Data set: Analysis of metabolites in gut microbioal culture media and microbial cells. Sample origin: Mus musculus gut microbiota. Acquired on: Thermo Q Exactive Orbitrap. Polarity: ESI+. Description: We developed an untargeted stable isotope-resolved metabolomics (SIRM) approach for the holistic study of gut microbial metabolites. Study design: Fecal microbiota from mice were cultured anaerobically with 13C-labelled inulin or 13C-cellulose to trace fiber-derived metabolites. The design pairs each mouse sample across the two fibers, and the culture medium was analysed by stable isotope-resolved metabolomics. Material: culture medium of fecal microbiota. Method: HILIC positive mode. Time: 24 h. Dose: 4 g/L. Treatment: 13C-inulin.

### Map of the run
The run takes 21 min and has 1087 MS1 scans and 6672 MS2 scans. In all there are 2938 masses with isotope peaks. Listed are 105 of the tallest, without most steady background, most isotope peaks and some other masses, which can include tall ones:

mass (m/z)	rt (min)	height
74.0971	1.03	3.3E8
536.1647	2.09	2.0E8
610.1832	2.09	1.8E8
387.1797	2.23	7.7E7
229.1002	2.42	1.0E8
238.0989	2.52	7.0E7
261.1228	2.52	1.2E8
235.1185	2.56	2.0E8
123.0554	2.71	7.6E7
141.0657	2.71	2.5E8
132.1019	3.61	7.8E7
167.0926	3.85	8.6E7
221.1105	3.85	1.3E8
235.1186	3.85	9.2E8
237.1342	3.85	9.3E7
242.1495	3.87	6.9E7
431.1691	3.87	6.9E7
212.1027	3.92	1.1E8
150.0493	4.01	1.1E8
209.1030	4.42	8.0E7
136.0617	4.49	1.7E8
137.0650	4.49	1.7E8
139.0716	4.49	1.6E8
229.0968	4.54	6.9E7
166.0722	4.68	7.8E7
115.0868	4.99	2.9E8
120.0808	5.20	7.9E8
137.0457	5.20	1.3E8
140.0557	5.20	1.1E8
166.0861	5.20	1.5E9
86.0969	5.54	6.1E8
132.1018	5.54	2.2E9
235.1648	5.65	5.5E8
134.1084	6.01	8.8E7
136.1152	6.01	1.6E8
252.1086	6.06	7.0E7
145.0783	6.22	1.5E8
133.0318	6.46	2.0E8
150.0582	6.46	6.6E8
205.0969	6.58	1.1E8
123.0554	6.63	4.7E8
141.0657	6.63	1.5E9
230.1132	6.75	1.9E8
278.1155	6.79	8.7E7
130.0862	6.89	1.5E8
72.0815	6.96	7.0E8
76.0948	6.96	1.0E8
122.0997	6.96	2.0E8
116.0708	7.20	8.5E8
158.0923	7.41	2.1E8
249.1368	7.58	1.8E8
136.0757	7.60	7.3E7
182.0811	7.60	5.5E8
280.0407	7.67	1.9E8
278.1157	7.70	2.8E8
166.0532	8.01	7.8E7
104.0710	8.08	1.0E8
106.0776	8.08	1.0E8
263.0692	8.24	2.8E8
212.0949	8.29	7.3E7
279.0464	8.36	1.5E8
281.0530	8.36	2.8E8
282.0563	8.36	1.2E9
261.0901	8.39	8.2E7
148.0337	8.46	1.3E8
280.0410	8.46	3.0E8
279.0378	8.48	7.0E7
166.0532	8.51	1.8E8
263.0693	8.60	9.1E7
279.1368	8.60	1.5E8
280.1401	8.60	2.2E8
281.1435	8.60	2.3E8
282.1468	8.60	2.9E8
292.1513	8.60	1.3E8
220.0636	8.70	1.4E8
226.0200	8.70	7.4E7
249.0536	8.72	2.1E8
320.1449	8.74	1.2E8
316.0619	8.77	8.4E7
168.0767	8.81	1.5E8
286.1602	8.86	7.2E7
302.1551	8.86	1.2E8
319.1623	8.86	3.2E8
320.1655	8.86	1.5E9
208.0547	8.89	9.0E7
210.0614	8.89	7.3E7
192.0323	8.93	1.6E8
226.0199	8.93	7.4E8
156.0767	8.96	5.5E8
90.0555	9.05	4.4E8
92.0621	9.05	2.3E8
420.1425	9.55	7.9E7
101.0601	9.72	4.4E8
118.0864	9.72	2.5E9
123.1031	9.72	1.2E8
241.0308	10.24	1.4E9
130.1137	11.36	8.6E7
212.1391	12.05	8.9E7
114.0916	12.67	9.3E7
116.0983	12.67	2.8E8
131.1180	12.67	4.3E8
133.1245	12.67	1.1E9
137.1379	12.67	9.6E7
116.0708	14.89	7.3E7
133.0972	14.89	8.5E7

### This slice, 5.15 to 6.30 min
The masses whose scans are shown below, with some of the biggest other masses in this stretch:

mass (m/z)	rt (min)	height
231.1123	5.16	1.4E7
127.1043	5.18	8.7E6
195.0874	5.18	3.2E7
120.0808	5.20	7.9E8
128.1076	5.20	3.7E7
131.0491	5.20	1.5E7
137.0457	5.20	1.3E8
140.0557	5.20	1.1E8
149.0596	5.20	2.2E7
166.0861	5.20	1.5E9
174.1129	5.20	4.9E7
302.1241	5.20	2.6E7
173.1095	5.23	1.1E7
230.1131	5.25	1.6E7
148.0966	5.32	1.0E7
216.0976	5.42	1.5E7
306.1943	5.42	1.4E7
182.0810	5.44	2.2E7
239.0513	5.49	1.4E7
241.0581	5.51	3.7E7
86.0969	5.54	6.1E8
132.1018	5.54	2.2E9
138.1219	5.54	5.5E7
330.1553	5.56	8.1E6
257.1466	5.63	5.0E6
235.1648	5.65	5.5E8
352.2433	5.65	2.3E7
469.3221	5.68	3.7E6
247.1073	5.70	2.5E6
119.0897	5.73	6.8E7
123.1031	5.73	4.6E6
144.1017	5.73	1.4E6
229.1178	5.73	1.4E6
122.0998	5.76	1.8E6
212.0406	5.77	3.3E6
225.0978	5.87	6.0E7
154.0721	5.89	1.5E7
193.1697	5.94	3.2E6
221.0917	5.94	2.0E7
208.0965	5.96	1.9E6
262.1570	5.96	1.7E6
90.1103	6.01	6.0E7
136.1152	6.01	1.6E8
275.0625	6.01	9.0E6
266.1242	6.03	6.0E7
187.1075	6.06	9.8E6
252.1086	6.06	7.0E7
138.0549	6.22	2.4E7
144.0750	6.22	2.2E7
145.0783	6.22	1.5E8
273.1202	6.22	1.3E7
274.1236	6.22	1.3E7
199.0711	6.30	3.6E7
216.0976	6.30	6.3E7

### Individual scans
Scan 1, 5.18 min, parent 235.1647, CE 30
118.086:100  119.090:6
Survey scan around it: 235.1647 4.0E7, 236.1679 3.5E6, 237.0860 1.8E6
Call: The ion is C10H23N2O4+. (p = 0.97).
Peaks: 118.086: C5H12NO2+

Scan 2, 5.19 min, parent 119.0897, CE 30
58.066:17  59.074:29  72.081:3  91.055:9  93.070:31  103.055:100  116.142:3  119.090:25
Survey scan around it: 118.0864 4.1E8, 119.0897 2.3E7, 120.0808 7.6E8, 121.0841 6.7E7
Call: Tentative composition C5H12NO2+. What was isolated is the M+1 isotope of that ion.

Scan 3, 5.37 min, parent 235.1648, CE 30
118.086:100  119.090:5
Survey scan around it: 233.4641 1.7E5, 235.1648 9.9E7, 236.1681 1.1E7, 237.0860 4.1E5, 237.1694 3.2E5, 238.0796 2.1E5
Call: The ion is C10H23N2O4+. (p = 0.97). Likely class: Carboxylic acids and derivatives.
Peaks: 118.086: C5H12NO2+

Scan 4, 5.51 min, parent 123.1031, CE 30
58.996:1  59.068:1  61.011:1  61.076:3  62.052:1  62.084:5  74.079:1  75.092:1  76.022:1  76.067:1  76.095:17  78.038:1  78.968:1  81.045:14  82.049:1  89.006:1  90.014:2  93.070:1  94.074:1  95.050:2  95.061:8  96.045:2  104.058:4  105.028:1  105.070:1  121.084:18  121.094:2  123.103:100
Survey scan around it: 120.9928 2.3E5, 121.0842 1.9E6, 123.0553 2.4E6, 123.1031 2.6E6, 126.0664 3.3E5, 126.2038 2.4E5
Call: No confident formula. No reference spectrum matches.

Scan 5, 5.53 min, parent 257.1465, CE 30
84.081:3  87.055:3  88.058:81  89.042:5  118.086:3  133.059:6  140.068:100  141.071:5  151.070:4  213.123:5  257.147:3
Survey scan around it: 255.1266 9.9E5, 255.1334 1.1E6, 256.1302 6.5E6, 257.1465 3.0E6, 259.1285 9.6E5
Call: This mass peaks at the same time as that of scan 1, and the two masses fit one molecule, C10H22N2O4, as [M+H]+ there and [M+Na]+ here. So this ion is probably C10H22N2NaO4+.
Peaks: 140.068: C5H11NNaO2+; 257.147: C10H22N2NaO4+ precursor

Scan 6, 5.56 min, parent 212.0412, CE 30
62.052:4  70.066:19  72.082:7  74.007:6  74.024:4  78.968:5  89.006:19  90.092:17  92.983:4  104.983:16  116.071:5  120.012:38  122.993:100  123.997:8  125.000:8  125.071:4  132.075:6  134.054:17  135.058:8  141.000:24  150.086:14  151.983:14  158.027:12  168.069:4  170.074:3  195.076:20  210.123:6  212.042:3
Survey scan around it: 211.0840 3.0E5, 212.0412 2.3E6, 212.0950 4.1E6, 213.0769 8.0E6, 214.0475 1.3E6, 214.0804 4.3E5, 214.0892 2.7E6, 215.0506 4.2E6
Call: C6H14NO3S2+; most likely C6H13NO3S2 as [M+H]+. No structure assigned. (p = 0.96). Likely class: Carboxylic acids and derivatives.
Peaks: 70.066: C4H8N+; 72.082: C4H10N+; 74.007: C2H4NS+; 74.024: C2H4NO2+; 78.968: CH3S2+; 89.006: C3H5OS+; 90.092: C4H12NO+; 104.983: C3H5S2+; 116.071: C5H10NO2+; 120.012: C3H6NO2S+; 122.993: C3H7OS2+; 151.983: C3H6NO2S2+; 158.027: C6H8NO2S+; 168.069: C5H14NO3S+; 212.042: C6H14NO3S2+ precursor

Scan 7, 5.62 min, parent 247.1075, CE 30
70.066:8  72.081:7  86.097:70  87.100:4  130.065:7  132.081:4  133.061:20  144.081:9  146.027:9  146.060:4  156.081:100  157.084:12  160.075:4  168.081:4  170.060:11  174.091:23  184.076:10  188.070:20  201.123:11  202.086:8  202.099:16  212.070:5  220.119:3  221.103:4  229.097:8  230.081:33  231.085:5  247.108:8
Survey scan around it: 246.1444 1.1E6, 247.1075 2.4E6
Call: C13H15N2O3+; most likely C13H14N2O3 as [M+H]+. No structure assigned. (p = 0.92).
Chance of each structure for C13H14N2O3 [M+H]+: O=C(O)C1Cc2c([nH]c3ccccc23)C(CO)N1 (0.43); 2-amino-5-(1H-indol-3-yl)-4-oxopentanoic acid, NC(CC(=O)Cc1c[nH]c2ccccc12)C(=O)O (0.04); something else (0.53)
Peaks: 70.066: C4H8N+; 72.081: C4H10N+; 130.065: C9H8N+; 132.081: C9H10N+; 133.061: C4H9N2O3+; 144.081: C10H10N+; 156.081: C11H10N+; 168.081: C12H10N+; 170.060: C11H8NO+; 174.091: C11H12NO+; 184.076: C12H10NO+; 188.070: C11H10NO2+; 202.086: C12H12NO2+; 212.070: C13H10NO2+; 229.097: C13H13N2O2+; 230.081: C13H12NO3+; 247.108: C13H15N2O3+ precursor

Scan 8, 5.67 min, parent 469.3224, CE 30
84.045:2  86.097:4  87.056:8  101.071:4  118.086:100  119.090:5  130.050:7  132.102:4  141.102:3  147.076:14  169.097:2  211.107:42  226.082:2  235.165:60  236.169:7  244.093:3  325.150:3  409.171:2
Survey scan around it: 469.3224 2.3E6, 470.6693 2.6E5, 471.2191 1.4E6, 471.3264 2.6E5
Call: This mass peaks at the same time as that of scan 1, and together they fit one molecule, C10H22N2O4, as [M+H]+ there and [2M+H]+ here. So this ion is probably C20H45N4O8+.
Peaks: 87.056: C3H7N2O+; 118.086: C5H12NO2+; 130.050: C5H8NO3+; 147.076: C5H11N2O3+; 211.107: C10H15N2O3+; 235.165: C10H23N2O4+

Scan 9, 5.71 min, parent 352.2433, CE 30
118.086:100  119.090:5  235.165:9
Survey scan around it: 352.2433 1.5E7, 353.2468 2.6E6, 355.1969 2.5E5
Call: Low-mass fragments fit 118.086 C5H12NO2+. Ranked ion formulas (unconfirmed): C17H39NO2PS+, score 0.17. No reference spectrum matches.

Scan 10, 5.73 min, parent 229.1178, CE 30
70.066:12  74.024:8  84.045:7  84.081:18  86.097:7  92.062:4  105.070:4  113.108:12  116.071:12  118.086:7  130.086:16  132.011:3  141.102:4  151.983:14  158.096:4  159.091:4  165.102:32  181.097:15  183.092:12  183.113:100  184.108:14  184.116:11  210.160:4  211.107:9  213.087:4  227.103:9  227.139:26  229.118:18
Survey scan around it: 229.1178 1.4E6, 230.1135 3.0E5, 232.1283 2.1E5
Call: C10H17N2O4+; most likely C10H16N2O4 as [M+H]+. No structure assigned. (p = 0.93). Likely class: Carboxylic acids and derivatives.
Peaks: 70.066: C4H8N+; 74.024: C2H4NO2+; 84.045: C4H6NO+; 84.081: C5H10N+; 86.097: C5H12N+; 113.108: C6H13N2+; 116.071: C5H10NO2+; 118.086: C5H12NO2+; 130.086: C6H12NO2+; 141.102: C7H13N2O+; 165.102: C9H13N2O+; 181.097: C9H13N2O2+; 183.113: C9H15N2O2+; 211.107: C10H15N2O3+; 213.087: C9H13N2O4+; 229.118: C10H17N2O4+ precursor

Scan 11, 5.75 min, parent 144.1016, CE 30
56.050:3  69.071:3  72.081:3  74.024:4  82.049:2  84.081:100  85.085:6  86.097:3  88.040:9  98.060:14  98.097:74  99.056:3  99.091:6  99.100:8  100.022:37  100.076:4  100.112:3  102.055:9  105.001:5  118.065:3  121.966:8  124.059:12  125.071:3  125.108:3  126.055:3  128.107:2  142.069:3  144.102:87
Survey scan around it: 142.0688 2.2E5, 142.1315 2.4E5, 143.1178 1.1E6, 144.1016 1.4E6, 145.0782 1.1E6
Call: The ion is C7H14NO2+. (p = 1.00).
Peaks: 74.024: C2H4NO2+; 84.081: C5H10N+; 88.040: C3H6NO2+; 98.060: C5H8NO+; 98.097: C6H12N+; 102.055: C4H8NO2+; 144.102: C7H14NO2+ precursor

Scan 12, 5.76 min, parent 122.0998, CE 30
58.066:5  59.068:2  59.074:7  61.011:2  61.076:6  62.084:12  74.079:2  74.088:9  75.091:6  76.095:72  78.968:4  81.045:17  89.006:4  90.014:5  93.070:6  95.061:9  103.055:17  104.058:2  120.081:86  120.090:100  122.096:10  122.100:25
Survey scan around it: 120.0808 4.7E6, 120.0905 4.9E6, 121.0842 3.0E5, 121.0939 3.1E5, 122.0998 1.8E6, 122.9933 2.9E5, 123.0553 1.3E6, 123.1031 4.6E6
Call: Mass differences fit CH2O2 to 76.095. No confident formula. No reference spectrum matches.

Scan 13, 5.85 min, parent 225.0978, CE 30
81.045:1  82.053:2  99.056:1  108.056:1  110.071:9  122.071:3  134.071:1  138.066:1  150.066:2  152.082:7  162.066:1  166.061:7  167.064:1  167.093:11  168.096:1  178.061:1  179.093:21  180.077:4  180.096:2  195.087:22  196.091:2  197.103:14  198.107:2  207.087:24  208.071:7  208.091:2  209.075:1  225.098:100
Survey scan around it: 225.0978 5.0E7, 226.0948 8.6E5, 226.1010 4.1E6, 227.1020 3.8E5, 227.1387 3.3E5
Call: C9H13N4O3+; most likely C9H12N4O3 as [M+H]+. No structure assigned. (p = 0.97). Likely class: Carboxylic acids and derivatives.
Chance of each structure for C9H12N4O3 [M+H]+: O=C1NC(Cc2cnc[nH]2)C(=O)NC1CO (in silico) (0.15); something else (0.85)
Peaks: 110.071: C5H8N3+; 122.071: C6H8N3+; 138.066: C6H8N3O+; 150.066: C7H8N3O+; 152.082: C7H10N3O+; 166.061: C7H8N3O2+; 167.093: C7H11N4O+; 178.061: C8H8N3O2+; 179.093: C8H11N4O+; 180.077: C8H10N3O2+; 195.087: C8H11N4O2+; 197.103: C8H13N4O2+; 207.087: C9H11N4O2+; 208.071: C9H10N3O3+; 225.098: C9H13N4O3+ precursor

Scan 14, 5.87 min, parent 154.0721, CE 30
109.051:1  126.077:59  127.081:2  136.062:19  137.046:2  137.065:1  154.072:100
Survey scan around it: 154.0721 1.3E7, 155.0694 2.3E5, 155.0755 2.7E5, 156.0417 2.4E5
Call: Level 2: C5H7N5O | [M+H]+ | Nc1ncnc(N)c1NC=O. Belongs to Diazines.
Peaks: 109.051: C4H5N4+; 136.062: C5H6N5+; 137.046: C5H5N4O+; 154.072: C5H8N5O+ precursor

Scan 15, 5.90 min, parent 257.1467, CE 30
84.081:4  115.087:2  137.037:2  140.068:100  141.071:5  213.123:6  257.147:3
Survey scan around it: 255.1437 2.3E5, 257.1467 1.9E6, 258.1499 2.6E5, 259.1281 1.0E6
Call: This mass peaks at the same time as that of scan 1, and the two masses fit one molecule, C10H22N2O4, as [M+H]+ there and [M+Na]+ here. That would make the ion C10H22N2NaO4+.
Peaks: 140.068: C5H11NNaO2+; 257.147: C10H22N2NaO4+ precursor

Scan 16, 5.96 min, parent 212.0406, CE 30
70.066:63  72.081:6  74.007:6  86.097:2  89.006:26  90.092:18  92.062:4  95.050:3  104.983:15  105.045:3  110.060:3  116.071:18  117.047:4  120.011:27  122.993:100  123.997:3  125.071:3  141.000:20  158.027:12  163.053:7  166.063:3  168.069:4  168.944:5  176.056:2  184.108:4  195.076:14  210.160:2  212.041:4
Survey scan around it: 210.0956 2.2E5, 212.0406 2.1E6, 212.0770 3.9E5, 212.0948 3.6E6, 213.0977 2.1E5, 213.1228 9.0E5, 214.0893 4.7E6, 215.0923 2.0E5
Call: C6H14NO3S2+; most likely C6H13NO3S2 as [M+H]+. No structure assigned. (p = 0.96). Likely class: Carboxylic acids and derivatives.
Peaks: 70.066: C4H8N+; 72.081: C4H10N+; 74.007: C2H4NS+; 89.006: C3H5OS+; 90.092: C4H12NO+; 104.983: C3H5S2+; 116.071: C5H10NO2+; 120.011: C3H6NO2S+; 122.993: C3H7OS2+; 158.027: C6H8NO2S+; 168.069: C5H14NO3S+; 212.041: C6H14NO3S2+ precursor

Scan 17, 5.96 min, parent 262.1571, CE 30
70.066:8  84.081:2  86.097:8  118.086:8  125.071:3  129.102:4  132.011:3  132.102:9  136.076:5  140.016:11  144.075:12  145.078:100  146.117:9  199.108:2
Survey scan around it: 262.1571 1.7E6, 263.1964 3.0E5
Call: Low-mass fragments fit 118.086 C5H12NO2+, 86.097 C5H12N+, 70.066 C4H8N+. No confident formula. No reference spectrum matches.

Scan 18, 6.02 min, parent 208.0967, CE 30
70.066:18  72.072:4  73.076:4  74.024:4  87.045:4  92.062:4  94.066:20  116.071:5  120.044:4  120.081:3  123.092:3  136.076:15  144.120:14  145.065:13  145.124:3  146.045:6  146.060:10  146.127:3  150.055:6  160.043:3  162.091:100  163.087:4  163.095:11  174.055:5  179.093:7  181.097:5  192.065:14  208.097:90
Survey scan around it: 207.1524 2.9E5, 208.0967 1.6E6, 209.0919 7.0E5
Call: C11H14NO3+; most likely C11H13NO3 as [M+H]+. No structure assigned. (p = 0.92).
Peaks: 70.066: C4H8N+; 74.024: C2H4NO2+; 94.066: C6H8N+; 116.071: C5H10NO2+; 136.076: C8H10NO+; 145.065: C10H9O+; 146.060: C9H8NO+; 150.055: C8H8NO2+; 162.091: C10H12NO+; 174.055: C10H8NO2+; 192.065: C10H10NO3+; 208.097: C11H14NO3+ precursor

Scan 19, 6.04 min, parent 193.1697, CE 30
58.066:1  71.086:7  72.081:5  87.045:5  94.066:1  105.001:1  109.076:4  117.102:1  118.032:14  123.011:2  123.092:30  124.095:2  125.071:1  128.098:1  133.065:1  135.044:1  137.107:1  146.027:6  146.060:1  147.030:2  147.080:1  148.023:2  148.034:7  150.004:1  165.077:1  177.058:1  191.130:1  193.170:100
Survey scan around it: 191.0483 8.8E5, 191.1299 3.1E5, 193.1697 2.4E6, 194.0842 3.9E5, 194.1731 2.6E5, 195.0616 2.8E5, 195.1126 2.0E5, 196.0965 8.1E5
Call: The ion is C12H21N2+. (p = 0.96).
Peaks: 71.086: C5H11+; 72.081: C4H10N+; 109.076: C6H9N2+; 123.092: C7H11N2+; 193.170: C12H21N2+ precursor

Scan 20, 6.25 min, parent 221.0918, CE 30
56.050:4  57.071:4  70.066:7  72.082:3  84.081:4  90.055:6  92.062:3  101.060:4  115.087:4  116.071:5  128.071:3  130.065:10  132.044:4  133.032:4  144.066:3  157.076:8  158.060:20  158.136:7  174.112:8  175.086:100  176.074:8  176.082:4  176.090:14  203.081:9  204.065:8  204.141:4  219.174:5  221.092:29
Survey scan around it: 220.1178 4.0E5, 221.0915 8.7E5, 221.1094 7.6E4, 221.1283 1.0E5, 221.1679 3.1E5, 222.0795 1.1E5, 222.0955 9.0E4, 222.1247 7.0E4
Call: C11H13N2O3+; most likely C11H12N2O3 as [M+H]+. No structure assigned. (p = 0.83).
Chance of each structure for C11H12N2O3 [M+H]+: Oxindolylalanine, NC(CC1C(=O)Nc2ccccc21)C(=O)O (0.32); something else (0.68)
Peaks: 56.050: C3H6N+; 70.066: C4H8N+; 90.055: C3H8NO2+; 101.060: C5H9O2+; 116.071: C5H10NO2+; 130.065: C9H8N+; 132.044: C8H6NO+; 157.076: C10H9N2+; 158.060: C10H8NO+; 175.086: C10H11N2O+; 203.081: C11H11N2O2+; 204.065: C11H10NO3+; 221.092: C11H13N2O3+ precursor

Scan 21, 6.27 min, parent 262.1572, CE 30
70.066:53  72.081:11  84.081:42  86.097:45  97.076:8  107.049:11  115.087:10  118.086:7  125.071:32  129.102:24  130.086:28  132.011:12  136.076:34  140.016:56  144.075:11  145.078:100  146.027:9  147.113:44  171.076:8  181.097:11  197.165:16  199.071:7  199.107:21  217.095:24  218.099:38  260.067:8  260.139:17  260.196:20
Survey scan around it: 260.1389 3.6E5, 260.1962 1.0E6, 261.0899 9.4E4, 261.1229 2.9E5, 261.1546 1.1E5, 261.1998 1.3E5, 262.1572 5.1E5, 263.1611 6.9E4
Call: Low-mass fragments fit 147.113 C6H15N2O2+, 118.086 C5H12NO2+, 115.087 C5H11N2O+, 107.049 C7H7O+, 97.076 C5H9N2+, 86.097 C5H12N+, 84.081 C5H10N+, 72.081 C4H10N+, 70.066 C4H8N+. Commonly read as 86.097 (leucine or isoleucine immonium), 84.081 (lysine or pipecolate immonium), 70.066 (proline immonium), though other structures fit. No confident formula. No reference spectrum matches.

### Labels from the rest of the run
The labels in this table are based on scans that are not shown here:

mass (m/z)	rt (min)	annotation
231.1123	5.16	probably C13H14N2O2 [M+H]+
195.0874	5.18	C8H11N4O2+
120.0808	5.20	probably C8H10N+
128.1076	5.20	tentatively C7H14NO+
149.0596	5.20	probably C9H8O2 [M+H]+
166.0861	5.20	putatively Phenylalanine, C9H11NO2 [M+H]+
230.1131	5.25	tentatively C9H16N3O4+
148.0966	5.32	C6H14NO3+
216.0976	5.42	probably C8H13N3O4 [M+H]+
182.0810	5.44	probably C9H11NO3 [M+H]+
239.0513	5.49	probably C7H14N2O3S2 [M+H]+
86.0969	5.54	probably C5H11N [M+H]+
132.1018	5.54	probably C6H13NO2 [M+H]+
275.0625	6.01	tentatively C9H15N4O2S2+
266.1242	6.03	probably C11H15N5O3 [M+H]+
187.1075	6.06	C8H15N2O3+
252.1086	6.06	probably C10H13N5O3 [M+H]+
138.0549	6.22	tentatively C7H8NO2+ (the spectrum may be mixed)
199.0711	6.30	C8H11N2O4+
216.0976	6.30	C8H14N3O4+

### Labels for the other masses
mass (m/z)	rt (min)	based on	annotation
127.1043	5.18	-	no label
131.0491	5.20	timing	probably [M+H-H2O]+ of the molecule that gives 149.0596 (C9H8O2)
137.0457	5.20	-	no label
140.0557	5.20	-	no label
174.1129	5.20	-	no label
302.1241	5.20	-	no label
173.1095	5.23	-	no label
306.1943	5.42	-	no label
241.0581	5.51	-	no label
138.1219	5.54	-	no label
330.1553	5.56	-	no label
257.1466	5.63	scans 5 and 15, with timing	probably [M+Na]+ of the molecule that gives 235.1648 (C10H22N2O4)
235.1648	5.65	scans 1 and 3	C10H23N2O4+, which with 257.1466 and 469.3221 fits [M+H]+ of C10H22N2O4
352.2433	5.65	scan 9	no label
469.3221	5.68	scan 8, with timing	probably [2M+H]+ of the molecule that gives 235.1648 (C10H22N2O4)
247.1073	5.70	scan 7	probably C13H14N2O3 [M+H]+
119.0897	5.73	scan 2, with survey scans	probably an isotope peak of 118.0864
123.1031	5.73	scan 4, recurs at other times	no label (perhaps background, or a peak's tail)
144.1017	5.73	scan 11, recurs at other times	C7H14NO2+ (perhaps background, or a peak's tail)
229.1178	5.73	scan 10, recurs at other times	probably C10H16N2O4 [M+H]+ (perhaps background, or a peak's tail)
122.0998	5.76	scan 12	no label
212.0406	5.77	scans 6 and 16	probably C6H13NO3S2 [M+H]+
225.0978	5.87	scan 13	probably C9H12N4O3 [M+H]+
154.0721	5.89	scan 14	putatively Nc1ncnc(N)c1NC=O, C5H7N5O [M+H]+
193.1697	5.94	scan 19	C12H21N2+
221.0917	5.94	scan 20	probably C11H12N2O3 [M+H]+
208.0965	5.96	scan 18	probably C11H13NO3 [M+H]+
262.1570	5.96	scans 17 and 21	no label
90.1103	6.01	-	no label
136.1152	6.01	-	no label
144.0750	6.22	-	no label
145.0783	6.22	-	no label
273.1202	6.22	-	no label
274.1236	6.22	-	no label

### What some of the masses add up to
- At 5.20 min, 2 masses probably come from one molecule, C9H8O2: 149.0596 [M+H]+ and 131.0491 [M+H-H2O]+.
- At 5.65 min, 3 masses probably come from one molecule, C10H22N2O4: 235.1648 [M+H]+, 257.1466 [M+Na]+ and 469.3221 [2M+H]+.